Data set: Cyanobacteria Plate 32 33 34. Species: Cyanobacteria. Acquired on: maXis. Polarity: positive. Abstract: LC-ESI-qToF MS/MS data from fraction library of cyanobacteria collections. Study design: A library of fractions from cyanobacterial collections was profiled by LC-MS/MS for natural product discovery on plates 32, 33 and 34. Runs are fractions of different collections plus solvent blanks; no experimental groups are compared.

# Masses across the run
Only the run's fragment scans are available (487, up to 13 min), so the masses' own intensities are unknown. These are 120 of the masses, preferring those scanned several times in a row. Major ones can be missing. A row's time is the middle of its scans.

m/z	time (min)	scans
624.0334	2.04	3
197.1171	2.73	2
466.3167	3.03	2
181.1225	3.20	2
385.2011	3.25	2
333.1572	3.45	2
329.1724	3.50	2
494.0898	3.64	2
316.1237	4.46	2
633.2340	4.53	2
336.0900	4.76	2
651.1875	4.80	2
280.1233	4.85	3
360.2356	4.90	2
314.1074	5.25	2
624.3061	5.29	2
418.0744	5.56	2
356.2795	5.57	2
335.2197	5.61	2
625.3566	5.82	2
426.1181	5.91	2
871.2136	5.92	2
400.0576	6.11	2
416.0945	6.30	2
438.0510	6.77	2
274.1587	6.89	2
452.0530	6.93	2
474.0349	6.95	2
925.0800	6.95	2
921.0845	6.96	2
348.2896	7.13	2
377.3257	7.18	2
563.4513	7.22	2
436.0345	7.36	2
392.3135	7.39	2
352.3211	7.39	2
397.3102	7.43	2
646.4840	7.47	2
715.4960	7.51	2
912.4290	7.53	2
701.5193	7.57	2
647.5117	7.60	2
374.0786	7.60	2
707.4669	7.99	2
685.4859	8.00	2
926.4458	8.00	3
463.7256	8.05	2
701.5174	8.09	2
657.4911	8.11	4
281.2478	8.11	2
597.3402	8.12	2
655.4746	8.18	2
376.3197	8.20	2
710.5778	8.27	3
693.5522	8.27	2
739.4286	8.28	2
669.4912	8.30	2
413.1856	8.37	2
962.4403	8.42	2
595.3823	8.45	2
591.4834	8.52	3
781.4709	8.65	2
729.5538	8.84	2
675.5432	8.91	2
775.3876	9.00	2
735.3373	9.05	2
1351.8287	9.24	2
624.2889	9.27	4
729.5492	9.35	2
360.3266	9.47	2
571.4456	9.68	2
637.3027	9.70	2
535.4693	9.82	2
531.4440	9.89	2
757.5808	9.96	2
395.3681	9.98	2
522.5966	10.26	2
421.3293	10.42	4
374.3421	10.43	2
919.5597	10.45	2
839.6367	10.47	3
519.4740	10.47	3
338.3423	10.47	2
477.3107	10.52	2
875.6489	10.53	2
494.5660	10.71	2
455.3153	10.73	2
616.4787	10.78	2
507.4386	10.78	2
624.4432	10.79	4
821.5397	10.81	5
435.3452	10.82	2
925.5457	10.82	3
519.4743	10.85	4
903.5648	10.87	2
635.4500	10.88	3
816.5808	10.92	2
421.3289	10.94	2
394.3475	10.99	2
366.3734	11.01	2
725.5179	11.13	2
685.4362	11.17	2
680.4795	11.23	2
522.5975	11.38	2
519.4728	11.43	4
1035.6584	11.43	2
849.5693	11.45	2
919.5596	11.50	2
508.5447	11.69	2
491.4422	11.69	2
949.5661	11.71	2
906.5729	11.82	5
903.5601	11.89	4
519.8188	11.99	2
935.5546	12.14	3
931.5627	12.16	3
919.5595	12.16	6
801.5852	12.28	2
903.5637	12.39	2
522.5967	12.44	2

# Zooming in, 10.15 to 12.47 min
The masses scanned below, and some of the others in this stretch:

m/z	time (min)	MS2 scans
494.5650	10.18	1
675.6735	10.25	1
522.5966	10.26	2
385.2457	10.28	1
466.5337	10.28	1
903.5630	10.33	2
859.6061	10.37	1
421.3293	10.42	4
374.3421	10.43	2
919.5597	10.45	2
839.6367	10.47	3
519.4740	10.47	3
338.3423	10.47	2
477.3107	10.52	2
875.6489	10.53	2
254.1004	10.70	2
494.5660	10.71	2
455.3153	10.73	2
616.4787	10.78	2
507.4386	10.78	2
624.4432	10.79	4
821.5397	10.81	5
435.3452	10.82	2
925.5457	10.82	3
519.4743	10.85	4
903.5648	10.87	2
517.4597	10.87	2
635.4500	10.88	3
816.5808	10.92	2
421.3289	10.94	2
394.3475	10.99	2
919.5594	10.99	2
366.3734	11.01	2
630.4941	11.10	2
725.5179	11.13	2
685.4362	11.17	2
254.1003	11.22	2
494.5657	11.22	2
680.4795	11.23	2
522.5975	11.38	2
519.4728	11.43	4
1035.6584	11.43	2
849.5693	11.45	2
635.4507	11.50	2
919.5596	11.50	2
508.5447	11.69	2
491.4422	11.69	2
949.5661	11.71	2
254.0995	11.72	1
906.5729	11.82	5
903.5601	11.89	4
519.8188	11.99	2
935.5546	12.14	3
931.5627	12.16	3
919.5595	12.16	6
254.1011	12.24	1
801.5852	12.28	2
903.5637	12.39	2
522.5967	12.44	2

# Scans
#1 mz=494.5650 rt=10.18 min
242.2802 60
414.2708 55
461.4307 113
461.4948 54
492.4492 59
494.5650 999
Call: Ion formula probably C34H72N+. This scan alone may not settle the call.

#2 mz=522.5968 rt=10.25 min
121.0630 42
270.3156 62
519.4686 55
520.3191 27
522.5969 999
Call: Ion formula C36H76N+; adduct and structure open.

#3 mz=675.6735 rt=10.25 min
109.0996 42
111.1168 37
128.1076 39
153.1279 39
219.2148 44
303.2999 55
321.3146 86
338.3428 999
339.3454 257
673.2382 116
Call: Ion formula C44H87N2O2+; adduct and structure open. (p = 0.99). Class: Fatty Acyls.
Assigned peaks: m/z 338.3428 C22H44NO+ | m/z 321.3146 C22H41O+ | m/z 303.2999 C17H39N2O2+

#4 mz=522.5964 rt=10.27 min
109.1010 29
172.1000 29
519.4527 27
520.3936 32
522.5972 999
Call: Ion formula C36H76N+; adduct and structure open. This scan alone may not settle the call.

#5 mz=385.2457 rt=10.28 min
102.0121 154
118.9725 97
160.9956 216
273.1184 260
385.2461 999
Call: Ion C19H37N4S2+, likely [M+H]+ of C19H36N4S2; structure open. (p = 0.83).
Possible structures for C19H36N4S2 [M+H]+ (probability): 23% 4,6-bis(octylsulfanyl)-1,3,5-triazin-2-amine, CCCCCCCCSc1nc(N)nc(SCCCCCCCC)n1 | 9% 6-(dioctylamino)-1H-1,3,5-triazine-2,4-dithione, CCCCCCCCN(CCCCCCCC)c1nc(=S)[nH]c(=S)[nH]1 | 7% CCCCC(CC)CSc1nc(N)nc(SCC(CC)CCCC)n1 (in silico) | 3% 6-[bis(2-ethylhexyl)amino]-1H-1,3,5-triazine-2,4-dithione, CCCCC(CC)CN(CC(CC)CCCC)c1nc(=S)[nH]c(=S)[nH]1 | 58% something else
Assigned peaks: m/z 385.2461 C19H37N4S2+ precursor | m/z 273.1184 C11H21N4S2+ (loss of C8H16) | m/z 118.9725 C2H3N2S2+

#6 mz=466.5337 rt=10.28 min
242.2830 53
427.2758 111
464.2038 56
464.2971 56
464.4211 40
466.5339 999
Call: Ion formula probably C32H68N+. This scan alone may not settle the call.

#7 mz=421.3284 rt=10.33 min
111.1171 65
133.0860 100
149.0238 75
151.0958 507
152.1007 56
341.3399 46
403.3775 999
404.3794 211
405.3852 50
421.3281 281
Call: Ion formula probably C24H46NaO4+. This scan alone may not settle the call. Some main peaks are unassigned, so the spectrum may be mixed.

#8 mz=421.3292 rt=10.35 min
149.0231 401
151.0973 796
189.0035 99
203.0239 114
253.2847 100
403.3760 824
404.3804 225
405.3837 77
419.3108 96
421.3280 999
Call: Ion formula probably C24H46NaO4+. This scan alone may not settle the call.

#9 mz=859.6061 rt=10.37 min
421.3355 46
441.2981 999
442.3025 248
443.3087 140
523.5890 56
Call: Ion formula C52H84NaO8+; adduct and structure open. (p = 0.99) Class: Benzene and substituted derivatives.

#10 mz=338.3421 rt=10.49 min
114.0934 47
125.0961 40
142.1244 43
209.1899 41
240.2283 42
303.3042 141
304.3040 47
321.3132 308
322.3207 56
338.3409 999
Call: Tentatively the lipid FA 22:1 amide (C22H43NO, [M+H]+). (p = 0.56).
Assigned peaks: m/z 338.3409 C22H44NO+ precursor | m/z 321.3132 C22H41O+ (loss of NH3) | m/z 303.3042 C22H39+ (loss of H2O + NH3) | m/z 209.1899 C14H25O+ (loss of C8H19N) | m/z 125.0961 C8H13O+

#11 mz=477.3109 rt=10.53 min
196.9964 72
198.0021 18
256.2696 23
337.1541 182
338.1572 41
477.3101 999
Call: Ion C26H47NaO4P+, likely [M+Na]+ of C26H47O4P; structure open. This scan alone may not settle the call. (p = 0.88).
Possible structures for C26H47O4P [M+Na]+ (probability): 37% bis(8-methylnonyl) phenyl phosphate, CC(C)CCCCCCCOP(=O)(OCCCCCCCC(C)C)Oc1ccccc1 | 19% didecyl phenyl phosphate, CCCCCCCCCCOP(=O)(OCCCCCCCCCC)Oc1ccccc1 | 5% (4-hydroxyphenyl) bis(8-methylnonyl) phosphite, CC(C)CCCCCCCOP(OCCCCCCCC(C)C)Oc1ccc(O)cc1 | 39% something else
Assigned peaks: m/z 477.3101 C26H47NaO4P+ precursor | m/z 337.1541 C16H27NaO4P+ (loss of C10H20) | m/z 196.9964 C6H7NaO4P+

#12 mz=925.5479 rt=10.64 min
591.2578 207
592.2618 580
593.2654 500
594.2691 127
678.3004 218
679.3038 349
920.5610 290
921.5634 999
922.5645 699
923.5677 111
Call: Ion formula probably C55H74N4NaO7+. Another ion of the same compound would help confirm this. Some main peaks are unassigned, so the spectrum may be mixed.

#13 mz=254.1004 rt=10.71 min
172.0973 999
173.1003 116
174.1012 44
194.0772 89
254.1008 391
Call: Ion C10H17NNaO5+, likely [M+Na]+ of C10H17NO5; structure open. (p = 0.72). Class: Carboxylic acids and derivatives. This scan alone may not settle the call.
Possible structures for C10H17NO5 [M+Na]+ (probability): 28% 2-[acetyl(2-acetyloxyethyl)amino]ethyl acetate, CC(=O)OCCN(CCOC(C)=O)C(C)=O | 5% CC(=O)OC1CN2CCC(O)C2C(O)C1O | 4% (2-acetamido-3-acetyloxy-2-methylpropyl) acetate, CC(=O)NC(C)(COC(C)=O)COC(C)=O | 3% CC(=O)OC1CCN2CC(O)C(O)C(O)C12 | 60% something else
Assigned peaks: m/z 254.1008 C10H17NNaO5+ precursor | m/z 172.0973 C8H14NO3+ (loss of C2H3NaO2)

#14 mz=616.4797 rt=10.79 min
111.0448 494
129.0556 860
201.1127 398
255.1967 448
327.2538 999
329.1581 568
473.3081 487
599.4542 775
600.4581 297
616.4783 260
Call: Ion formula C34H66NO8+; adduct and structure open. (p = 0.99). Class: Fatty Acyls.
Assigned peaks: m/z 616.4783 C34H66NO8+ precursor | m/z 599.4542 C34H63O8+ (loss of NH3) | m/z 473.3081 C25H45O8+ (loss of C9H21N) | m/z 329.1581 C16H25O7+ | m/z 327.2538 C19H35O4+ | m/z 255.1967 C15H27O3+ | m/z 201.1127 C10H17O4+ | m/z 129.0556 C6H9O3+ | m/z 111.0448 C6H7O2+

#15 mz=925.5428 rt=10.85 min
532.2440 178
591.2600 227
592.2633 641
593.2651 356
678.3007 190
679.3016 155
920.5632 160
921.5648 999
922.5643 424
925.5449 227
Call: Ion formula probably C55H74N4NaO7+. Another ion of the same compound would help confirm this. (p = 0.68).
Assigned peaks: m/z 925.5449 C55H74N4NaO7+ precursor | m/z 679.3016 C43H44NaO6+ | m/z 592.2633 C35H39NNaO6+

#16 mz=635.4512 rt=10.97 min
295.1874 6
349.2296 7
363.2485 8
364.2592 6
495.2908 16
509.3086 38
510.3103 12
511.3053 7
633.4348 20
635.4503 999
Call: Ion C35H64NaO8+, likely [M+Na]+ of C35H64O8; structure open. (p = 0.95). Class: Fatty Acyls.
Assigned peaks: m/z 635.4503 C35H64NaO8+ precursor | m/z 509.3086 C26H46NaO8+ (loss of C9H18) | m/z 495.2908 C25H44NaO8+ (loss of C10H20) | m/z 363.2485 C20H36NaO4+ | m/z 295.1874 C15H28NaO4+

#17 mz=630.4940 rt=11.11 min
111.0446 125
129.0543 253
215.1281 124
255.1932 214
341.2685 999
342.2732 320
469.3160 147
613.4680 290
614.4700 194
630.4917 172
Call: Ion C35H68NO8+, likely [M+NH4]+ of C35H64O8; structure open. (p = 0.93).
Assigned peaks: m/z 613.4680 C35H65O8+ (loss of NH3) | m/z 341.2685 C20H37O4+ | m/z 215.1281 C11H19O4+ | m/z 129.0543 C6H9O3+ | m/z 111.0446 C6H7O2+

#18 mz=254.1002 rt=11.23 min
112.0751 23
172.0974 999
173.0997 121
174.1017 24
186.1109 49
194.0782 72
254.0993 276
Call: Ion C10H17NNaO5+, likely [M+Na]+ of C10H17NO5; structure open. (p = 0.91). Class: Carboxylic acids and derivatives.
Possible structures for C10H17NO5 [M+Na]+ (probability): 42% 2-[acetyl(2-acetyloxyethyl)amino]ethyl acetate, CC(=O)OCCN(CCOC(C)=O)C(C)=O | 4% (2-acetamido-3-acetyloxybutyl) acetate, CC(=O)NC(COC(C)=O)C(C)OC(C)=O | 3% CC(=O)OCC(COC(C)=O)N(C)C(C)=O (in silico) | 51% something else
Assigned peaks: m/z 254.0993 C10H17NNaO5+ precursor | m/z 194.0782 C8H13NNaO3+ (loss of C2H4O2) | m/z 172.0974 C8H14NO3+ (loss of C2H3NaO2)

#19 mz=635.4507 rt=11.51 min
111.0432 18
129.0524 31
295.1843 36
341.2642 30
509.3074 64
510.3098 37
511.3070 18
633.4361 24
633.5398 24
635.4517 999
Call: Ion C35H64NaO8+, likely [M+Na]+ of C35H64O8; structure open. (p = 0.91).
Assigned peaks: m/z 635.4517 C35H64NaO8+ precursor | m/z 509.3074 C26H46NaO8+ (loss of C9H18) | m/z 341.2642 C18H38NaO4+ | m/z 129.0524 C4H10NaO3+ | m/z 111.0432 C6H7O2+

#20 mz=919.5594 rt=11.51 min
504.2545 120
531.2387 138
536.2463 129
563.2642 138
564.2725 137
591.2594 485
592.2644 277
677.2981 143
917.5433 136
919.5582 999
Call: Ion formula probably C55H75N4O8+. (p = 0.50). Class: Tetrapyrroles and derivatives.
Assigned peaks: m/z 919.5582 C55H75N4O8+ precursor | m/z 677.2981 C39H41N4O7+ | m/z 592.2644 C32H38N3O8+ | m/z 591.2594 C35H35N4O5+ | m/z 536.2463 C34H34NO5+ | m/z 504.2545 C34H34NO3+

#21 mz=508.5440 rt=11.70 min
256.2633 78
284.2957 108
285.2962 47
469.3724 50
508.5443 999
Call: Ion formula C34H70NO+; adduct and structure open. (p = 0.91).
Possible structures for C34H69NO [M+H]+ (probability): 42% N-hexadecyloctadecanamide, CCCCCCCCCCCCCCCCCC(=O)NCCCCCCCCCCCCCCCC | 16% N-octadecylhexadecanamide, CCCCCCCCCCCCCCCCCCNC(=O)CCCCCCCCCCCCCCC | 9% 3-ethyl-N-hexadecylhexadecanamide, CCCCCCCCCCCCCCCCNC(=O)CC(CC)CCCCCCCCCCCCC | 33% something else
Assigned peaks: m/z 508.5443 C34H70NO+ precursor | m/z 284.2957 C18H38NO+ | m/z 256.2633 C16H34NO+

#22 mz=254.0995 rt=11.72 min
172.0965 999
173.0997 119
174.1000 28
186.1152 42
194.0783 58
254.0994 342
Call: Ion C10H17NNaO5+, likely [M+Na]+ of C10H17NO5; structure open. (p = 0.91). Class: Carboxylic acids and derivatives.
Possible structures for C10H17NO5 [M+Na]+ (probability): 42% 2-[acetyl(2-acetyloxyethyl)amino]ethyl acetate, CC(=O)OCCN(CCOC(C)=O)C(C)=O | 4% (2-acetamido-3-acetyloxybutyl) acetate, CC(=O)NC(COC(C)=O)C(C)OC(C)=O | 3% CC(=O)OCC(COC(C)=O)N(C)C(C)=O (in silico) | 51% something else
Assigned peaks: m/z 254.0994 C10H17NNaO5+ precursor | m/z 194.0783 C8H13NNaO3+ (loss of C2H4O2) | m/z 172.0965 C8H14NO3+ (loss of C2H3NaO2)

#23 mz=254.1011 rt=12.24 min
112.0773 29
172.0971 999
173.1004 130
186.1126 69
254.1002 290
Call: Ion C10H17NNaO5+, likely [M+Na]+ of C10H17NO5; structure open. (p = 0.91).
Possible structures for C10H17NO5 [M+Na]+ (probability): 42% 2-[acetyl(2-acetyloxyethyl)amino]ethyl acetate, CC(=O)OCCN(CCOC(C)=O)C(C)=O | 4% (2-acetamido-3-acetyloxybutyl) acetate, CC(=O)NC(COC(C)=O)C(C)OC(C)=O | 3% CC(=O)OCC(COC(C)=O)N(C)C(C)=O (in silico) | 51% something else
Assigned peaks: m/z 254.1002 C10H17NNaO5+ precursor | m/z 186.1126 C9H16NO3+ (loss of CHNaO2) | m/z 172.0971 C8H14NO3+ (loss of C2H3NaO2)

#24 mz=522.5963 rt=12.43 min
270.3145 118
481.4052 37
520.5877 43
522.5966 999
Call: Ion formula C36H76N+; adduct and structure open. (p = 0.98). Class: Organonitrogen compounds.
Assigned peaks: m/z 522.5966 C36H76N+ precursor | m/z 270.3145 C18H40N+

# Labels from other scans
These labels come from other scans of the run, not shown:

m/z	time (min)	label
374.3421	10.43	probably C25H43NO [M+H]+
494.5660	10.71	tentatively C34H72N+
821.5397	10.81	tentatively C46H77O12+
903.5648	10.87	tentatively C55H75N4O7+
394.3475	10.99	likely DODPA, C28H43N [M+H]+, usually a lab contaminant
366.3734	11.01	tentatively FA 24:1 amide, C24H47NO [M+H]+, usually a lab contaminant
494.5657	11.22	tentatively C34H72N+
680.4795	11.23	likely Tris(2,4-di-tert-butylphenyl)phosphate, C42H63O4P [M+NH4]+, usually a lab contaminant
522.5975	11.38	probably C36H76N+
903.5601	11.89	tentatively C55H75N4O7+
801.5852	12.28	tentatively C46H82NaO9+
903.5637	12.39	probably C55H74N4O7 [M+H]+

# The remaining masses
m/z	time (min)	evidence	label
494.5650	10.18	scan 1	tentatively C34H72N+
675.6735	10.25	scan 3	C44H87N2O2+
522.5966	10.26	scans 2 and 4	probably C36H76N+
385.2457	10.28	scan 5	probably C19H36N4S2 [M+H]+
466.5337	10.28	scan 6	tentatively C32H68N+
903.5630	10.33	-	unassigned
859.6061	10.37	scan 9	C52H84NaO8+
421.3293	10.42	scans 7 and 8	tentatively C24H46NaO4+ (the spectrum may be mixed)
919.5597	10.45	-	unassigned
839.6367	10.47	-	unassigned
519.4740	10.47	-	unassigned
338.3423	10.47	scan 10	tentatively FA 22:1 amide, C22H43NO [M+H]+, usually a lab contaminant
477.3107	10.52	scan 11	probably C26H47O4P [M+Na]+
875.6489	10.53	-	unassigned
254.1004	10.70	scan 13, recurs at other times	probably C10H17NO5 [M+Na]+ (perhaps background, or a peak's tail)
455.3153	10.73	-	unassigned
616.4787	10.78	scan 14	C34H66NO8+
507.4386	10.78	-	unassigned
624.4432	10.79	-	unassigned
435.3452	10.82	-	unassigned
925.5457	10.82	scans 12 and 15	tentatively C55H74N4NaO7+ (the spectrum may be mixed)
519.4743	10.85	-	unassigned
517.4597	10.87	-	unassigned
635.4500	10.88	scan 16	probably C35H64O8 [M+Na]+
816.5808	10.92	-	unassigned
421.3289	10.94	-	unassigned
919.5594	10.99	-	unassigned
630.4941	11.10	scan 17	probably C35H64O8 [M+NH4]+
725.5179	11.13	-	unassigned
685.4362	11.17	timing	probably [M+Na]+ of the molecule that gives 680.4795 (likely Tris(2,4-di-tert-butylphenyl)phosphate), usually a lab contaminant
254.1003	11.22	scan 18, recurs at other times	probably C10H17NO5 [M+Na]+ (perhaps background, or a peak's tail)
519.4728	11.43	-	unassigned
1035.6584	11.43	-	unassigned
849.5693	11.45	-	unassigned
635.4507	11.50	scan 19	probably C35H64O8 [M+Na]+
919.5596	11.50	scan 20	tentatively C55H75N4O8+
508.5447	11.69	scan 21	C34H70NO+
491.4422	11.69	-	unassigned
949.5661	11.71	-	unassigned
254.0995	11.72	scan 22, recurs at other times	probably C10H17NO5 [M+Na]+ (perhaps background, or a peak's tail)
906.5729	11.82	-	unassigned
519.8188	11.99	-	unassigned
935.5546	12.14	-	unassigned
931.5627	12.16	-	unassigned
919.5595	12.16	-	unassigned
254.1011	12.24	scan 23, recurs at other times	probably C10H17NO5 [M+Na]+ (perhaps background, or a peak's tail)
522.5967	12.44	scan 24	C36H76N+

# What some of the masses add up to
- At 11.23 min, 2 masses probably come from one molecule, likely Tris(2,4-di-tert-butylphenyl)phosphate (C42H63O4P), usually a lab contaminant: 680.4795 [M+NH4]+ and 685.4362 [M+Na]+.